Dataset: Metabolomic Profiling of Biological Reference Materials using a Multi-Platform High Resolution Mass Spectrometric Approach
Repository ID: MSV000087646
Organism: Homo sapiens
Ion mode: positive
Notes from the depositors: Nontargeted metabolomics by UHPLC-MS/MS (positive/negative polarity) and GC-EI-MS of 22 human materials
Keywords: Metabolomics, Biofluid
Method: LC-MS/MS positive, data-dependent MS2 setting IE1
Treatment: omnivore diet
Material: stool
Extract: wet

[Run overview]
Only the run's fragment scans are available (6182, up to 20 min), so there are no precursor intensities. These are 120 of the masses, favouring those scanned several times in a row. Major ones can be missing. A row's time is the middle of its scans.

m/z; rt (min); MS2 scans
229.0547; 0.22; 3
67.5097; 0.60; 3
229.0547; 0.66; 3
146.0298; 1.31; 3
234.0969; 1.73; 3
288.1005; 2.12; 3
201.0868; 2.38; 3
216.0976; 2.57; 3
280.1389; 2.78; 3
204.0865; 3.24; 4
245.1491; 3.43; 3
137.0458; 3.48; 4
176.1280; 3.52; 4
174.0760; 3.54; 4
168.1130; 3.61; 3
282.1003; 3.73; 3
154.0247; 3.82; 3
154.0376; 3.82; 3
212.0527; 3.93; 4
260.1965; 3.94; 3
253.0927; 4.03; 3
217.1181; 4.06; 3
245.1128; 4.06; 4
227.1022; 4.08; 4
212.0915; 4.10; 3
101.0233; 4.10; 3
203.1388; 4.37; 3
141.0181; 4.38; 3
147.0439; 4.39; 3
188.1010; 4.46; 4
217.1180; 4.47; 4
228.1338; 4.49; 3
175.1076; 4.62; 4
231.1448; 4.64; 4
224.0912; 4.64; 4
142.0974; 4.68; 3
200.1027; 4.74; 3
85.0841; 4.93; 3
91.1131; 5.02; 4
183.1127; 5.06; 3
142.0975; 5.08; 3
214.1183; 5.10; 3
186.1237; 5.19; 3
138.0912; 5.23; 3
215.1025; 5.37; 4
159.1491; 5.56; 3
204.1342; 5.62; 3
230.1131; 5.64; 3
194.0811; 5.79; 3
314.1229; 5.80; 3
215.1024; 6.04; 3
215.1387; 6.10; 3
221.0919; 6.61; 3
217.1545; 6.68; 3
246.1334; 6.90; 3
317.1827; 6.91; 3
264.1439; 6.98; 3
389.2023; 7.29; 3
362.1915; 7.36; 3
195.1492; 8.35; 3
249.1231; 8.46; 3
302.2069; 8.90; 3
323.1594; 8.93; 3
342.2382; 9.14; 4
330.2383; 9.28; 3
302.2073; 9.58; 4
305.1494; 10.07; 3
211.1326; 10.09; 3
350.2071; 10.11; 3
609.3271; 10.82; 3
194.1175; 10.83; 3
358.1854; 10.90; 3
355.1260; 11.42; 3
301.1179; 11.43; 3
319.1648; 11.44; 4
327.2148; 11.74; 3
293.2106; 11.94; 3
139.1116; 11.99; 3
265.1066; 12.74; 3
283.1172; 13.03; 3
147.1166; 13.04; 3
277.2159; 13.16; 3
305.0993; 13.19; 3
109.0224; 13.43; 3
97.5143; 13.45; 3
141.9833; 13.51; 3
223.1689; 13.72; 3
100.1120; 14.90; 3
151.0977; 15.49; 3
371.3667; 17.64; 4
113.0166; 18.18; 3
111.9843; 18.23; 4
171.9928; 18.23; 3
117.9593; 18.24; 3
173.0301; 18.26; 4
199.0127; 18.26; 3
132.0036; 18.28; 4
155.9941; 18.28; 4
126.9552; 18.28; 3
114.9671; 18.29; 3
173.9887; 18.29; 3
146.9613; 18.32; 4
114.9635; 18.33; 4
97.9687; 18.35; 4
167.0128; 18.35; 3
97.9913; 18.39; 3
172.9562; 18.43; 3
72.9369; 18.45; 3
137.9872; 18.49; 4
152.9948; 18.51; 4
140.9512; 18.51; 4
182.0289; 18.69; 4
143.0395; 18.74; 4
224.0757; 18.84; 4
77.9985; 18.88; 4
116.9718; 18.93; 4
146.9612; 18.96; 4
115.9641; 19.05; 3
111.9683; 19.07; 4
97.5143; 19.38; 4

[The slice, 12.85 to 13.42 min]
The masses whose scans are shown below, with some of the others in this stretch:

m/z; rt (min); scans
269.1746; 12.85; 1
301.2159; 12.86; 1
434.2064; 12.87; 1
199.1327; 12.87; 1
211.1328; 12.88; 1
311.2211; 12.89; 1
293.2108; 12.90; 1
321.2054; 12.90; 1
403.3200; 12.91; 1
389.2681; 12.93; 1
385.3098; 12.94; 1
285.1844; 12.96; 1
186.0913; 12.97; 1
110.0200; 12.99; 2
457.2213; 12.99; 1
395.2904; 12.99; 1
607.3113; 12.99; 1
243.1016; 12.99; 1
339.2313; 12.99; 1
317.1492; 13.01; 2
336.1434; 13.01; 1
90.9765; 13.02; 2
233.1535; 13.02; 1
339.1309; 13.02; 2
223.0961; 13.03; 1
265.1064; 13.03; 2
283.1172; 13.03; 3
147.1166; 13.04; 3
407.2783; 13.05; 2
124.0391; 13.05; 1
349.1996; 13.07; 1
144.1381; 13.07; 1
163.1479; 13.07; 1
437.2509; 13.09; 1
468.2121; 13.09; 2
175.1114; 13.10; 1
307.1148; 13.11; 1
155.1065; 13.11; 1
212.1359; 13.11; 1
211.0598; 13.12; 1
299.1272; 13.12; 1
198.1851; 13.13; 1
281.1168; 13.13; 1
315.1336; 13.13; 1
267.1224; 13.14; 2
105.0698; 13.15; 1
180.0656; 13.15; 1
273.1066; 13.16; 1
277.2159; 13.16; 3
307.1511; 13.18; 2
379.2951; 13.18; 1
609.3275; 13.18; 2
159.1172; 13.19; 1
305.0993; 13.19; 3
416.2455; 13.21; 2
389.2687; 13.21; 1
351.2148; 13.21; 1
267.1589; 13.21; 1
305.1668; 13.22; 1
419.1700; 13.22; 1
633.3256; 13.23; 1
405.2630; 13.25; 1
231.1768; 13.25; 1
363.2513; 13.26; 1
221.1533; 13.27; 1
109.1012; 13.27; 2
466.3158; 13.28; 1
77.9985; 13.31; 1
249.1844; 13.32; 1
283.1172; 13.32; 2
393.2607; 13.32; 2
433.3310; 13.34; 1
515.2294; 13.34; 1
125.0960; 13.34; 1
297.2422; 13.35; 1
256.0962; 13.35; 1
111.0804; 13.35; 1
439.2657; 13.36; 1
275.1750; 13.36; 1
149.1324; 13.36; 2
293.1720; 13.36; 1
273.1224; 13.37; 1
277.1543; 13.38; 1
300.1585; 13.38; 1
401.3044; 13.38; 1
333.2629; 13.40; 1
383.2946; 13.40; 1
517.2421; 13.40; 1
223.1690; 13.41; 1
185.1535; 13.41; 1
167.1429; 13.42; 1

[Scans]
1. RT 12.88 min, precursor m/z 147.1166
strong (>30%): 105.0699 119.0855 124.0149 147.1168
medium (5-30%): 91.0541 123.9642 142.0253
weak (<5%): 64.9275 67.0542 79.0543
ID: Ion formula C11H15+; adduct and structure open. May be an in-source fragment.
Annotated peaks:
- m/z 147.1168 C11H15+ (precursor)
- m/z 119.0855 C9H11+ loss of C2H4
- m/z 105.0699 C8H9+ loss of C3H6
- m/z 91.0541 C7H7+ loss of C4H8
- m/z 79.0543 C6H7+ loss of C5H8
- m/z 67.0542 C5H7+ loss of C6H8

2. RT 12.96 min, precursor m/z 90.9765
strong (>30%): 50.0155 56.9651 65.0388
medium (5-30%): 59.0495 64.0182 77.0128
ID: Not annotated.

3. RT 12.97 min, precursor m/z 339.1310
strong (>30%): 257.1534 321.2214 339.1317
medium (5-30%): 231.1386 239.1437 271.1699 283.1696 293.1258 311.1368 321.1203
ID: Ion formula C17H20N2NaO4+; adduct and structure open. This ion alone may not settle the call.

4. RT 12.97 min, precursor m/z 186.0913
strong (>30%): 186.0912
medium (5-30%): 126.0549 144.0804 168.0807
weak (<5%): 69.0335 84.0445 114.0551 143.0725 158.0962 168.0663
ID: Ion C12H12NO+, likely [M+H]+ of C12H11NO; structure open.
Annotated peaks:
- m/z 186.0912 C12H12NO+ (precursor)
- m/z 168.0807 C12H10N+ loss of H2O
- m/z 158.0962 C11H12N+ loss of CO
- m/z 144.0804 C10H10N+ loss of C2H2O
- m/z 143.0725 C10H9N+•
- m/z 84.0445 C4H6NO+
- m/z 69.0335 C4H5O+

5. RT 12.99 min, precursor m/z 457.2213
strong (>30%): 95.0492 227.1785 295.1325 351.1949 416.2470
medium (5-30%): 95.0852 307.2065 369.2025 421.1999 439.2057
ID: Tentative composition C26H33O7+.
Structure candidates for C26H32O7 [M+H]+, most likely first:
- 0.16 Berkeleydione, C=C1C2(C)CC3C(C)=C4CC(=O)OC(C)(C)C4=CCC3(C)C1(C(=O)OC)C(=O)C(C)(O)C2=O
- 0.84 other
Annotated peaks:
- m/z 421.1999 C26H29O5+ loss of 2 H2O
- m/z 351.1949 C23H27O3+
- m/z 307.2065 C22H27O+
- m/z 295.1325 C19H19O3+
- m/z 227.1785 C17H23+
- m/z 95.0852 C7H11+
- m/z 95.0492 C6H7O+

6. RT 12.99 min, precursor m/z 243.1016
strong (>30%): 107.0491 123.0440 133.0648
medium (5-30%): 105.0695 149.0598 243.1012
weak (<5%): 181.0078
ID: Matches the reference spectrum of Equol. Formula C15H14O3, ion [M+H]+, structure Oc1ccc(C2COc3cc(O)ccc3C2)cc1.
Annotated peaks:
- m/z 243.1012 C15H15O3+ (precursor)
- m/z 149.0598 C9H9O2+ from *C1COc2cc(O)ccc2C1
- m/z 133.0648 C9H9O+
- m/z 123.0440 C7H7O2+
- m/z 107.0491 C7H7O+ hydroxybenzyl
- m/z 105.0695 C8H9+

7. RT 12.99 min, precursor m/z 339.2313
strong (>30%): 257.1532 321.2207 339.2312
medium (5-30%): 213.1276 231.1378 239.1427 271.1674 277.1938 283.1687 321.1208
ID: Tentative composition C23H31O2+.
Annotated peaks:
- m/z 339.2312 C23H31O2+ (precursor)
- m/z 321.2207 C23H29O+ loss of H2O
- m/z 283.1687 C19H23O2+ loss of C4H8
- m/z 257.1532 C17H21O2+ loss of C6H10
- m/z 239.1427 C17H19O+
- m/z 231.1378 C15H19O2+
- m/z 213.1276 C15H17O+

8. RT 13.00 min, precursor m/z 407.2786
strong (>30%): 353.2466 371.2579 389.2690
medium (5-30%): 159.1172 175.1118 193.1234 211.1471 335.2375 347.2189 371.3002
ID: Ion formula C24H39O5+; adduct and structure open. Likely class: Steroids and steroid derivatives.
Annotated peaks:
- m/z 389.2690 C24H37O4+ loss of H2O
- m/z 371.2579 C24H35O3+ loss of 2 H2O
- m/z 353.2466 C24H33O2+ loss of 3 H2O
- m/z 335.2375 C24H31O+
- m/z 211.1471 C16H19+
- m/z 175.1118 C12H15O+
- m/z 159.1172 C12H15+

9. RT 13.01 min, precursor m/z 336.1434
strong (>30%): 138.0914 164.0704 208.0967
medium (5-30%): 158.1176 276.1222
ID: Ion formula C17H22NO6+; adduct and structure open.
Annotated peaks:
- m/z 276.1222 C15H18NO4+ loss of C2H4O2
- m/z 208.0967 C11H14NO3+
- m/z 164.0704 C9H10NO2+
- m/z 158.1176 C8H16NO2+
- m/z 138.0914 C8H12NO+

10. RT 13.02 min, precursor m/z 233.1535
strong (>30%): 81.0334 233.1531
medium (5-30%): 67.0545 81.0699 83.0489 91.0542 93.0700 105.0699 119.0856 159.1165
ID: Ion formula C15H21O2+; adduct and structure open.
Annotated peaks:
- m/z 233.1531 C15H21O2+ (precursor)
- m/z 159.1165 C12H15+ loss of C3H6O2
- m/z 119.0856 C9H11+
- m/z 105.0699 C8H9+
- m/z 93.0700 C7H9+
- m/z 91.0542 C7H7+
- m/z 83.0489 C5H7O+
- m/z 81.0699 C6H9+
- m/z 81.0334 C5H5O+
- m/z 67.0545 C5H7+

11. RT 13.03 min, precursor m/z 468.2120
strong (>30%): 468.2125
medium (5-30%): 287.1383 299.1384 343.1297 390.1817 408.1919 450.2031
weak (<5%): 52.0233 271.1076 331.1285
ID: Ion C25H30N3O6+, likely [M+H]+ of C25H29N3O6; structure open.
Structure candidates for C25H29N3O6 [M+H]+, most likely first:
- 0.10 CCC1=C(C)C(=Cc2[nH]c(C=C3NC(=O)C(C)=C3CCC(=O)O)c(CCC(=O)O)c2C)NC1=O (in silico)
- 0.03 CCC1=C(C)C(=O)NC1=Cc1[nH]c(C=C2NC(=O)C(C)=C2CCC(=O)O)c(CCC(=O)O)c1C (in silico)
- 0.87 other
Annotated peaks:
- m/z 468.2125 C25H30N3O6+ (precursor)
- m/z 450.2031 C25H28N3O5+ loss of H2O
- m/z 408.1919 C23H26N3O4+ loss of C2H4O2
- m/z 390.1817 C23H24N3O3+ loss of C2H6O3
- m/z 343.1297 C18H19N2O5+
- m/z 331.1285 C17H19N2O5+
- m/z 299.1384 C17H19N2O3+
- m/z 287.1383 C16H19N2O3+
- m/z 271.1076 C15H15N2O3+

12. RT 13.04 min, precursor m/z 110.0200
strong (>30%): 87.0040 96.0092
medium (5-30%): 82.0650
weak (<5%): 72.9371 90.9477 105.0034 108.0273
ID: Likely inorganic or metal-containing ion.

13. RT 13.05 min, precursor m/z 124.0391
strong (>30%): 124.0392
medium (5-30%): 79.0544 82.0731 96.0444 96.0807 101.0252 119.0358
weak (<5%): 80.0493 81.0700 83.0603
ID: Tentative composition C6H6NO2+.

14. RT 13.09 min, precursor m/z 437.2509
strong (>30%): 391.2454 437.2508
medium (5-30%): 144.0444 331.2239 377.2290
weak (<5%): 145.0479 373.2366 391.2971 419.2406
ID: Losses from the precursor: CH2O2 to 391.2454, C2H4O2 to 377.2290.

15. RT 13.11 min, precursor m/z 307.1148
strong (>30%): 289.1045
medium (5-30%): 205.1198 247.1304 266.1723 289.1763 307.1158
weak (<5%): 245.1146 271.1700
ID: Ion C14H20NaO6+, likely [M+Na]+ of C14H20O6; structure open.
Annotated peaks:
- m/z 307.1158 C14H20NaO6+ (precursor)
- m/z 289.1045 C14H18NaO5+ loss of H2O
- m/z 205.1198 C11H18NaO2+

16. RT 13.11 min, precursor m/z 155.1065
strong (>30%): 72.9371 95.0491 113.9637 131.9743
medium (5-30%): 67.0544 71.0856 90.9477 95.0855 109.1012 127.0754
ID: Ion C9H15O2+, likely [M+H]+ of C9H14O2; structure open. Much of the strong signal is not assigned to this ion.

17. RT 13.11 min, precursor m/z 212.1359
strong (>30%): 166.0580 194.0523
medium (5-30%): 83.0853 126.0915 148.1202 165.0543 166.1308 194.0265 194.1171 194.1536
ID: Ion formula C12H19O3+; adduct and structure open. What was isolated is the M+1 isotope of that ion.

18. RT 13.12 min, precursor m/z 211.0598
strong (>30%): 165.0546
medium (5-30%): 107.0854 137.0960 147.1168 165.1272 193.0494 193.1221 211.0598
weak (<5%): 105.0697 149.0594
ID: Ion formula C10H11O5+; adduct and structure open.
Annotated peaks:
- m/z 211.0598 C10H11O5+ (precursor)
- m/z 193.0494 C10H9O4+ loss of H2O
- m/z 165.0546 C9H9O3+ loss of CH2O2
- m/z 149.0594 C9H9O2+ loss of CH2O3
- m/z 105.0697 C8H9+

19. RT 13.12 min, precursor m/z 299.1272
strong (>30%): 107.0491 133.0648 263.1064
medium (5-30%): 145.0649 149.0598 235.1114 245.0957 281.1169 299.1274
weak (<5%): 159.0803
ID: C18H18O4, seen as [M+H]+. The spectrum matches Enterolactone, O=C1OCC(Cc2cccc(O)c2)C1Cc1cccc(O)c1 (MSI level 2).
Annotated peaks:
- m/z 299.1274 C18H19O4+ (precursor)
- m/z 281.1169 C18H17O3+ loss of H2O
- m/z 263.1064 C18H15O2+ loss of 2 H2O
- m/z 245.0957 C18H13O+ loss of 3 H2O
- m/z 235.1114 C17H15O+ loss of CH2O2 + H2O
- m/z 159.0803 C11H11O+
- m/z 149.0598 C9H9O2+
- m/z 145.0649 C10H9O+
- m/z 133.0648 C9H9O+
- m/z 107.0491 C7H7O+ from *Cc1cccc(O)c1

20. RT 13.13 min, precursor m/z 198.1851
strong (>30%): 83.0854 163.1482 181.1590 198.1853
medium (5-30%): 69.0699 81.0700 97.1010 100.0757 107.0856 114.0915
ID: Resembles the [M+H-H2O]+ spectrum of 12-Hydroxy lauric acid (O=C(O)CCCCCCCCCCCO, m/z 199.1693); the precursor differs by +HN -O. (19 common, 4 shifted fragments) Ion formula C12H24NO+. Suggests O replaced by NH (such as acid to amide). The scaffold is a hypothesis.
Annotated peaks:
- m/z 198.1853 C12H24NO+ (precursor)
- m/z 181.1590 C12H21O+ loss of NH3
- m/z 163.1482 C12H19+ loss of H2O + NH3
- m/z 114.0915 C6H12NO+ loss of C6H12
- m/z 107.0856 C8H11+
- m/z 100.0757 C5H10NO+ loss of C7H14
- m/z 97.1010 C7H13+
- m/z 83.0854 C6H11+
- m/z 81.0700 C6H9+
- m/z 69.0699 C5H9+

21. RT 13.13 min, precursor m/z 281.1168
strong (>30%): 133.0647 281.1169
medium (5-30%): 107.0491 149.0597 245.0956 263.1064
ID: Elutes with scan 19, and the two masses fit one molecule, C18H18O4, as [M+H]+ there and [M+H-H2O]+ here. So this ion is probably C18H17O3+.
Annotated peaks:
- m/z 281.1169 C18H17O3+ (precursor)
- m/z 263.1064 C18H15O2+ loss of H2O
- m/z 245.0956 C18H13O+ loss of 2 H2O
- m/z 149.0597 C9H9O2+
- m/z 133.0647 C9H9O+
- m/z 107.0491 C7H7O+

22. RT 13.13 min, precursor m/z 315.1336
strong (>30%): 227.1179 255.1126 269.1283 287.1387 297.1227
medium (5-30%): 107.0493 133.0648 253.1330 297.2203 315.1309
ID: Ion C17H19N2O4+, likely [M+H]+ of C17H18N2O4; structure open.
Structure candidates for C17H18N2O4 [M+H]+, most likely first:
- 0.13 C=CC1=C(C)C(=O)NC1=Cc1[nH]c(C=O)c(CCC(=O)O)c1C
- 0.06 C=CC1=C(C)C(=Cc2[nH]c(C=O)c(CCC(=O)O)c2C)NC1=O
- 0.81 other
Annotated peaks:
- m/z 315.1309 C17H19N2O4+ (precursor)
- m/z 297.1227 C17H17N2O3+ loss of H2O
- m/z 287.1387 C16H19N2O3+ loss of CO
- m/z 269.1283 C16H17N2O2+ loss of CH2O2
- m/z 255.1126 C15H15N2O2+ loss of C2H4O2
- m/z 253.1330 C16H17N2O+ loss of CH2O3
- m/z 227.1179 C14H15N2O+ loss of C3H4O3
- m/z 133.0648 C9H9O+
- m/z 107.0493 C7H7O+

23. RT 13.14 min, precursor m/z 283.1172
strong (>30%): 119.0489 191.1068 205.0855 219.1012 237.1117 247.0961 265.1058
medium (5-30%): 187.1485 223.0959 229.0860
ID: Ion C14H19O6+, likely [M+H]+ of C14H18O6; structure open.
Annotated peaks:
- m/z 247.0961 C14H15O4+ loss of 2 H2O
- m/z 237.1117 C13H17O4+ loss of CH2O2
- m/z 229.0860 C14H13O3+ loss of 3 H2O
- m/z 223.0959 C12H15O4+ loss of C2H4O2
- m/z 219.1012 C13H15O3+ loss of CH2O2 + H2O
- m/z 205.0855 C12H13O3+ loss of C2H6O3
- m/z 191.1068 C12H15O2+ loss of C2H4O4
- m/z 119.0489 C8H7O+

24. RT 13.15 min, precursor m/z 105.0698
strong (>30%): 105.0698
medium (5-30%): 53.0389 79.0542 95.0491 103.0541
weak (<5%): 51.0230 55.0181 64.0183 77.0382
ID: Ion formula C8H9+; adduct and structure open.

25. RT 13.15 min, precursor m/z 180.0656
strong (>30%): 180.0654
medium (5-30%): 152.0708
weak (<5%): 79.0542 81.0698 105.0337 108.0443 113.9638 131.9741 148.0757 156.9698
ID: Ion C9H10NO3+, likely [M+H]+ of C9H9NO3; structure open.
Annotated peaks:
- m/z 180.0654 C9H10NO3+ (precursor)
- m/z 152.0708 C8H10NO2+ loss of CO
- m/z 108.0443 C6H6NO+ loss of C3H4O2
- m/z 105.0337 C7H5O+ loss of C2H5NO2
- m/z 81.0698 C6H9+ loss of C3HNO3
- m/z 79.0542 C6H7+

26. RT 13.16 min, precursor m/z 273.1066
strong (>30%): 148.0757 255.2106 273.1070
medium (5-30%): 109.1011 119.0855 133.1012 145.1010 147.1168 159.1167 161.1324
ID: Fragments with one fitting formula: 159.1167 C12H15+, 147.1168 C11H15+, 145.1010 C11H13+, 133.1012 C10H13+, 119.0855 C9H11+.

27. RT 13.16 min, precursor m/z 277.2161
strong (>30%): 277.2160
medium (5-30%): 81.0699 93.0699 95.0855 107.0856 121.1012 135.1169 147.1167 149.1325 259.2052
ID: Ion formula C18H29O2+; adduct and structure open.
Annotated peaks:
- m/z 277.2160 C18H29O2+ (precursor)
- m/z 259.2052 C18H27O+ loss of H2O
- m/z 149.1325 C11H17+
- m/z 147.1167 C11H15+
- m/z 135.1169 C10H15+
- m/z 121.1012 C9H13+
- m/z 107.0856 C8H11+
- m/z 95.0855 C7H11+
- m/z 93.0699 C7H9+
- m/z 81.0699 C6H9+

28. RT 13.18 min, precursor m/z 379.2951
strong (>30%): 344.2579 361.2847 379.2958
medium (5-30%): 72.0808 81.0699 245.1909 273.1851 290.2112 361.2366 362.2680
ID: Ion C22H39N2O3+, likely [M+H]+ of C22H38N2O3; structure open.
Annotated peaks:
- m/z 379.2958 C22H39N2O3+ (precursor)
- m/z 362.2680 C22H36NO3+ loss of NH3
- m/z 361.2847 C22H37N2O2+ loss of H2O
- m/z 344.2579 C22H34NO2+ loss of H2O + NH3
- m/z 290.2112 C18H28NO2+ loss of C4H11NO
- m/z 245.1909 C17H25O+
- m/z 81.0699 C6H9+
- m/z 72.0808 C4H10N+

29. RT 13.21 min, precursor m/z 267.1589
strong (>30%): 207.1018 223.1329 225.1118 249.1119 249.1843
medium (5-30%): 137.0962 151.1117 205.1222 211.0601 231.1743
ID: Ion formula C15H23O4+; adduct and structure open.
Annotated peaks:
- m/z 225.1118 C12H17O4+ loss of C3H6
- m/z 223.1329 C13H19O3+ loss of C2H4O
- m/z 207.1018 C12H15O3+ loss of C3H8O
- m/z 205.1222 C13H17O2+ loss of C2H6O2
- m/z 151.1117 C10H15O+
- m/z 137.0962 C9H13O+

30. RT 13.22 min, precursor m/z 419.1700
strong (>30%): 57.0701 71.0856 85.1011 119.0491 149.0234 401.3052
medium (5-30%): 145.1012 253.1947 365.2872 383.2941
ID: Tentative composition C22H27O8+. This ion alone may not settle the call.
Annotated peaks:
- m/z 253.1947 C19H25+
- m/z 149.0234 C8H5O3+
- m/z 145.1012 C11H13+
- m/z 119.0491 C8H7O+
- m/z 85.1011 C6H13+
- m/z 71.0856 C5H11+
- m/z 57.0701 C4H9+

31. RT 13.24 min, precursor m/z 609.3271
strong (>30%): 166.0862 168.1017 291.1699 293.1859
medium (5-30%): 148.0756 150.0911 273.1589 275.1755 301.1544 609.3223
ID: Ion C33H45N4O7+, likely [M+H]+ of C33H44N4O7; structure open.
Structure candidates for C33H44N4O7 [M+H]+, most likely first:
- 0.10 CCC1=C(C)C(Cc2[nH]c(Cc3[nH]c(CC4NC(=O)C(C)=C4CCO)c(C)c3CCC(=O)O)c(CCC(=O)O)c2C)NC1=O
- 0.90 other
Annotated peaks:
- m/z 609.3223 C33H45N4O7+ (precursor)
- m/z 301.1544 C17H21N2O3+
- m/z 293.1859 C16H25N2O3+
- m/z 291.1699 C16H23N2O3+
- m/z 275.1755 C16H23N2O2+
- m/z 273.1589 C16H21N2O2+
- m/z 168.1017 C9H14NO2+
- m/z 166.0862 C9H12NO2+
- m/z 150.0911 C9H12NO+
- m/z 148.0756 C9H10NO+

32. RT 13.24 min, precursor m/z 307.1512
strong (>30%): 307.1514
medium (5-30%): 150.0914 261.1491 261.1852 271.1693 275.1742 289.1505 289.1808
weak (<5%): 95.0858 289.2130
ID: Tentative composition C15H24NaO5+. A better scan would help confirm this.

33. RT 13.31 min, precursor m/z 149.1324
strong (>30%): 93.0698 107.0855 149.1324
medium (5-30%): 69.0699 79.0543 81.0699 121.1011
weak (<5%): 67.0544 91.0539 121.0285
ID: Ion formula C11H17+; adduct and structure open.
Annotated peaks:
- m/z 149.1324 C11H17+ (precursor)
- m/z 121.1011 C9H13+ loss of C2H4
- m/z 107.0855 C8H11+ loss of C3H6
- m/z 93.0698 C7H9+ loss of C4H8
- m/z 91.0539 C7H7+ loss of C4H10
- m/z 81.0699 C6H9+ loss of C5H8
- m/z 79.0543 C6H7+ loss of C5H10
- m/z 69.0699 C5H9+ loss of C6H8
- m/z 67.0544 C5H7+ loss of C6H10

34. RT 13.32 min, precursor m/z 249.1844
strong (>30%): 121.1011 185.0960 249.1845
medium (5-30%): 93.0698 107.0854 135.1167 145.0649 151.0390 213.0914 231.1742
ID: Ion formula C16H25O2+; adduct and structure open. A better scan would help confirm this.
Annotated peaks:
- m/z 249.1845 C16H25O2+ (precursor)
- m/z 231.1742 C16H23O+ loss of H2O
- m/z 135.1167 C10H15+
- m/z 121.1011 C9H13+
- m/z 107.0854 C8H11+
- m/z 93.0698 C7H9+

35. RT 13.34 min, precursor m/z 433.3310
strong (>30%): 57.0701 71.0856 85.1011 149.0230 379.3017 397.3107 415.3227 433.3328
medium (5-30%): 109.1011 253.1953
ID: Ion formula C27H45O4+; adduct and structure open.
Annotated peaks:
- m/z 433.3328 C27H45O4+ (precursor)
- m/z 397.3107 C27H41O2+ loss of 2 H2O
- m/z 149.0230 C8H5O3+
- m/z 109.1011 C8H13+
- m/z 85.1011 C6H13+
- m/z 71.0856 C5H11+
- m/z 57.0701 C4H9+

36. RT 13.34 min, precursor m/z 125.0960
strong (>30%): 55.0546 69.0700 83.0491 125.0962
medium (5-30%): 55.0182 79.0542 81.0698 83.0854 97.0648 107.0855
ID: Ion C8H13O+, likely [M+H]+ of C8H12O; structure open.
Annotated peaks:
- m/z 125.0962 C8H13O+ (precursor)
- m/z 107.0855 C8H11+ loss of H2O
- m/z 97.0648 C6H9O+ loss of C2H4
- m/z 83.0854 C6H11+ loss of C2H2O
- m/z 83.0491 C5H7O+ loss of C3H6
- m/z 81.0698 C6H9+ loss of C2H4O
- m/z 79.0542 C6H7+ loss of C2H6O
- m/z 69.0700 C5H9+ loss of C3H4O
- m/z 55.0546 C4H7+ loss of C4H6O
- m/z 55.0182 C3H3O+ loss of C5H10

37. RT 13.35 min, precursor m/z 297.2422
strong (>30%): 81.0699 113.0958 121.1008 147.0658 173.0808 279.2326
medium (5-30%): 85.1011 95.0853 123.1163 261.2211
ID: Ion formula C18H33O3+; adduct and structure open.
Annotated peaks:
- m/z 279.2326 C18H31O2+ loss of H2O
- m/z 261.2211 C18H29O+ loss of 2 H2O
- m/z 123.1163 C9H15+
- m/z 121.1008 C9H13+
- m/z 113.0958 C7H13O+
- m/z 95.0853 C7H11+
- m/z 85.1011 C6H13+
- m/z 81.0699 C6H9+

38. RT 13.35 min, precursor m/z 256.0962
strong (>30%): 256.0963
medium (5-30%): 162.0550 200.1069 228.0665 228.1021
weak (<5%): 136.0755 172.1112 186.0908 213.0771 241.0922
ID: Ion formula C15H14NO3+; adduct and structure open.
Annotated peaks:
- m/z 256.0963 C15H14NO3+ (precursor)
- m/z 228.1021 C14H14NO2+ loss of CO
- m/z 200.1069 C13H14NO+ loss of C2O2
- m/z 186.0908 C12H12NO+ loss of C3H2O2
- m/z 172.1112 C12H14N+ loss of C3O3
- m/z 162.0550 C9H8NO2+ loss of C6H6O
- m/z 136.0755 C8H10NO+

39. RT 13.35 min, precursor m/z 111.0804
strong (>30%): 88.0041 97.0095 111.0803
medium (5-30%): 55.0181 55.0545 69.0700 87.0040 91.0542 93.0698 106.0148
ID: Ion C7H11O+, likely [M+H]+ of C7H10O; structure open. Much of the strong signal is not assigned to this ion.

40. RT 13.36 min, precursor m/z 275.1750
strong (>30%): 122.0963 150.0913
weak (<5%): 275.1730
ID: Ion formula C16H23N2O2+; adduct and structure open.
Annotated peaks:
- m/z 275.1730 C16H23N2O2+ (precursor)
- m/z 150.0913 C9H12NO+
- m/z 122.0963 C8H12N+

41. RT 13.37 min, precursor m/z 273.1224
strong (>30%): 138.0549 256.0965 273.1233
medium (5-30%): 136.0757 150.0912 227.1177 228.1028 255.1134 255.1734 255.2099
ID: Ion C15H17N2O3+, likely [M+H]+ of C15H16N2O3; structure open.
Annotated peaks:
- m/z 273.1233 C15H17N2O3+ (precursor)
- m/z 256.0965 C15H14NO3+ loss of NH3
- m/z 255.1134 C15H15N2O2+ loss of H2O
- m/z 228.1028 C14H14NO2+ loss of CH3NO
- m/z 227.1177 C14H15N2O+ loss of CH2O2
- m/z 150.0912 C9H12NO+
- m/z 138.0549 C7H8NO2+
- m/z 136.0757 C8H10NO+

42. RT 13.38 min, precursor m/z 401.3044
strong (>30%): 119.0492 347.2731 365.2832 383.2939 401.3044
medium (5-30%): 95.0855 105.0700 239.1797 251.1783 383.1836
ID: Ion formula C26H41O3+; adduct and structure open.
Annotated peaks:
- m/z 401.3044 C26H41O3+ (precursor)
- m/z 383.2939 C26H39O2+ loss of H2O
- m/z 365.2832 C26H37O+ loss of 2 H2O
- m/z 347.2731 C26H35+ loss of 3 H2O
- m/z 239.1797 C18H23+
- m/z 119.0492 C8H7O+
- m/z 105.0700 C8H9+
- m/z 95.0855 C7H11+

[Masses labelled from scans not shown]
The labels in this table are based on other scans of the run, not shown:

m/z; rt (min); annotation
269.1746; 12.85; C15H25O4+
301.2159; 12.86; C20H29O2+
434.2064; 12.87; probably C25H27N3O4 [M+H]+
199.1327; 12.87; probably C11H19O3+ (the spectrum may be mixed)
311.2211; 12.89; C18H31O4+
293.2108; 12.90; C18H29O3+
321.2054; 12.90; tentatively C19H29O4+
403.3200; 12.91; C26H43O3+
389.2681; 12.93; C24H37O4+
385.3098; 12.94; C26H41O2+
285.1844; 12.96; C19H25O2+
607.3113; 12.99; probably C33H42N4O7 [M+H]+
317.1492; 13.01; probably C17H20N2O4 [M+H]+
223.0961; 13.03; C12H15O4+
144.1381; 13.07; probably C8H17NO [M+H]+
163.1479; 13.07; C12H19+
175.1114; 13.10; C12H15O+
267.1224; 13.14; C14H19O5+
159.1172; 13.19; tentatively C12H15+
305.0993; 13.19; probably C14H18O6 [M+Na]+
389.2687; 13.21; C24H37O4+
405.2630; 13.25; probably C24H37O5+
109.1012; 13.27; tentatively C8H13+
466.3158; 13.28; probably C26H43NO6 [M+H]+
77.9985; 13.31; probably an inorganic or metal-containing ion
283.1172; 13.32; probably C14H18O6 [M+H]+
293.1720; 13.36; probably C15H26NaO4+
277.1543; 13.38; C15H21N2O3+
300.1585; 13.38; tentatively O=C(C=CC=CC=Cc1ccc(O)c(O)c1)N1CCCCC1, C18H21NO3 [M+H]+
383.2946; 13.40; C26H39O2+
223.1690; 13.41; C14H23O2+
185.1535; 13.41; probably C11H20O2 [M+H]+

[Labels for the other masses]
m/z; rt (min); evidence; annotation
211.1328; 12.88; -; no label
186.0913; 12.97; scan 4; probably C12H11NO [M+H]+
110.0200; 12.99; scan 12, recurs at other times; probably an inorganic or metal-containing ion (perhaps background, or a peak's tail)
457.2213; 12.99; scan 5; tentatively C26H33O7+
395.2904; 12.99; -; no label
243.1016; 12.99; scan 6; putatively Equol, C15H14O3 [M+H]+
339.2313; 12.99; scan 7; tentatively C23H31O2+
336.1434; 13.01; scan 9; C17H22NO6+
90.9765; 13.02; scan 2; no label
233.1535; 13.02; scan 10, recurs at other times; C15H21O2+ (perhaps background, or a peak's tail)
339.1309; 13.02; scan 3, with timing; probably [M+Na]+ of the molecule that gives 317.1492 (C17H20N2O4)
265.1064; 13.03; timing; probably [M+H-H2O]+ of the molecule that gives 283.1172 (C14H18O6)
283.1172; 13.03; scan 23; probably C14H18O6 [M+H]+
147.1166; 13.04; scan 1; C11H15+
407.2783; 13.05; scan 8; C24H39O5+
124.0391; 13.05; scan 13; tentatively C6H6NO2+
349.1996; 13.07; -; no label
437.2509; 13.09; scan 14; no label
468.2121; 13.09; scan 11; probably C25H29N3O6 [M+H]+
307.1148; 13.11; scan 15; probably C14H20O6 [M+Na]+
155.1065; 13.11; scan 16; probably C9H14O2 [M+H]+ (the spectrum may be mixed)
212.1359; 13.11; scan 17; perhaps an isotope peak of C12H19O3+
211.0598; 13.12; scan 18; C10H11O5+
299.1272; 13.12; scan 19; putatively Enterolactone, C18H18O4 [M+H]+
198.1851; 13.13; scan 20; C12H24NO+
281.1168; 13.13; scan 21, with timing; probably [M+H-H2O]+ of the molecule that gives 299.1272 (putatively Enterolactone)
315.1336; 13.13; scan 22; probably C17H18N2O4 [M+H]+
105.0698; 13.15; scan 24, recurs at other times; probably C8H9+ (perhaps background, or a peak's tail)
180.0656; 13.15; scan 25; probably C9H9NO3 [M+H]+
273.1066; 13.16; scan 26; no label
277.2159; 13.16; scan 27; C18H29O2+
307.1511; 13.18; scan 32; tentatively C15H24NaO5+
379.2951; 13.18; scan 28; probably C22H38N2O3 [M+H]+
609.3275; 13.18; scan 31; probably C33H44N4O7 [M+H]+
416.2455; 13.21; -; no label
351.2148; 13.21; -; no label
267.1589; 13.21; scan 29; C15H23O4+
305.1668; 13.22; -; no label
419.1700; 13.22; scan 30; tentatively C22H27O8+
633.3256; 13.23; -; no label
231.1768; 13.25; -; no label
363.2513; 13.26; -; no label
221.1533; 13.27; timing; probably [2M+H]+ of the molecule that gives 111.0804 (C7H10O)
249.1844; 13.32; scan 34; probably C16H25O2+
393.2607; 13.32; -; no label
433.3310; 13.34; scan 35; C27H45O4+
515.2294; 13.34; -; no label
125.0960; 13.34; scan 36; probably C8H12O [M+H]+
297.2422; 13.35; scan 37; C18H33O3+
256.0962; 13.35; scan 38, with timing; probably [M+H-NH3]+ of the molecule that gives 273.1224 (C15H16N2O3)
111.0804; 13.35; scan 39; probably C7H10O [M+H]+ (the spectrum may be mixed)
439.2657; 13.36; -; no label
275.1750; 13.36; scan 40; C16H23N2O2+
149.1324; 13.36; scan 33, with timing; probably [M+H-2H2O]+ of the molecule that gives 185.1535 (C11H20O2)
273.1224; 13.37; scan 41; probably C15H16N2O3 [M+H]+
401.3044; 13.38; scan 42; C26H41O3+
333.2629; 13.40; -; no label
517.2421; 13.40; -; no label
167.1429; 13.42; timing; probably [M+H-H2O]+ of the molecule that gives 185.1535 (C11H20O2)

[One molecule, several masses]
- At 13.01 min, 2 masses probably come from one molecule, C17H20N2O4: 317.1492 [M+H]+ and 339.1309 [M+Na]+.
- At 13.03 min, 2 masses probably come from one molecule, C14H18O6: 283.1172 [M+H]+ and 265.1064 [M+H-H2O]+.
- At 13.12 min, 2 masses probably come from one molecule, putatively Enterolactone (C18H18O4): 299.1272 [M+H]+ and 281.1168 [M+H-H2O]+.
- At 13.35 min, 2 masses probably come from one molecule, C7H10O: 111.0804 [M+H]+ and 221.1533 [2M+H]+.
- At 13.37 min, 2 masses probably come from one molecule, C15H16N2O3: 273.1224 [M+H]+ and 256.0962 [M+H-NH3]+.
- At 13.41 min, 3 masses probably come from one molecule, C11H20O2: 185.1535 [M+H]+, 167.1429 [M+H-H2O]+ and 149.1324 [M+H-2H2O]+.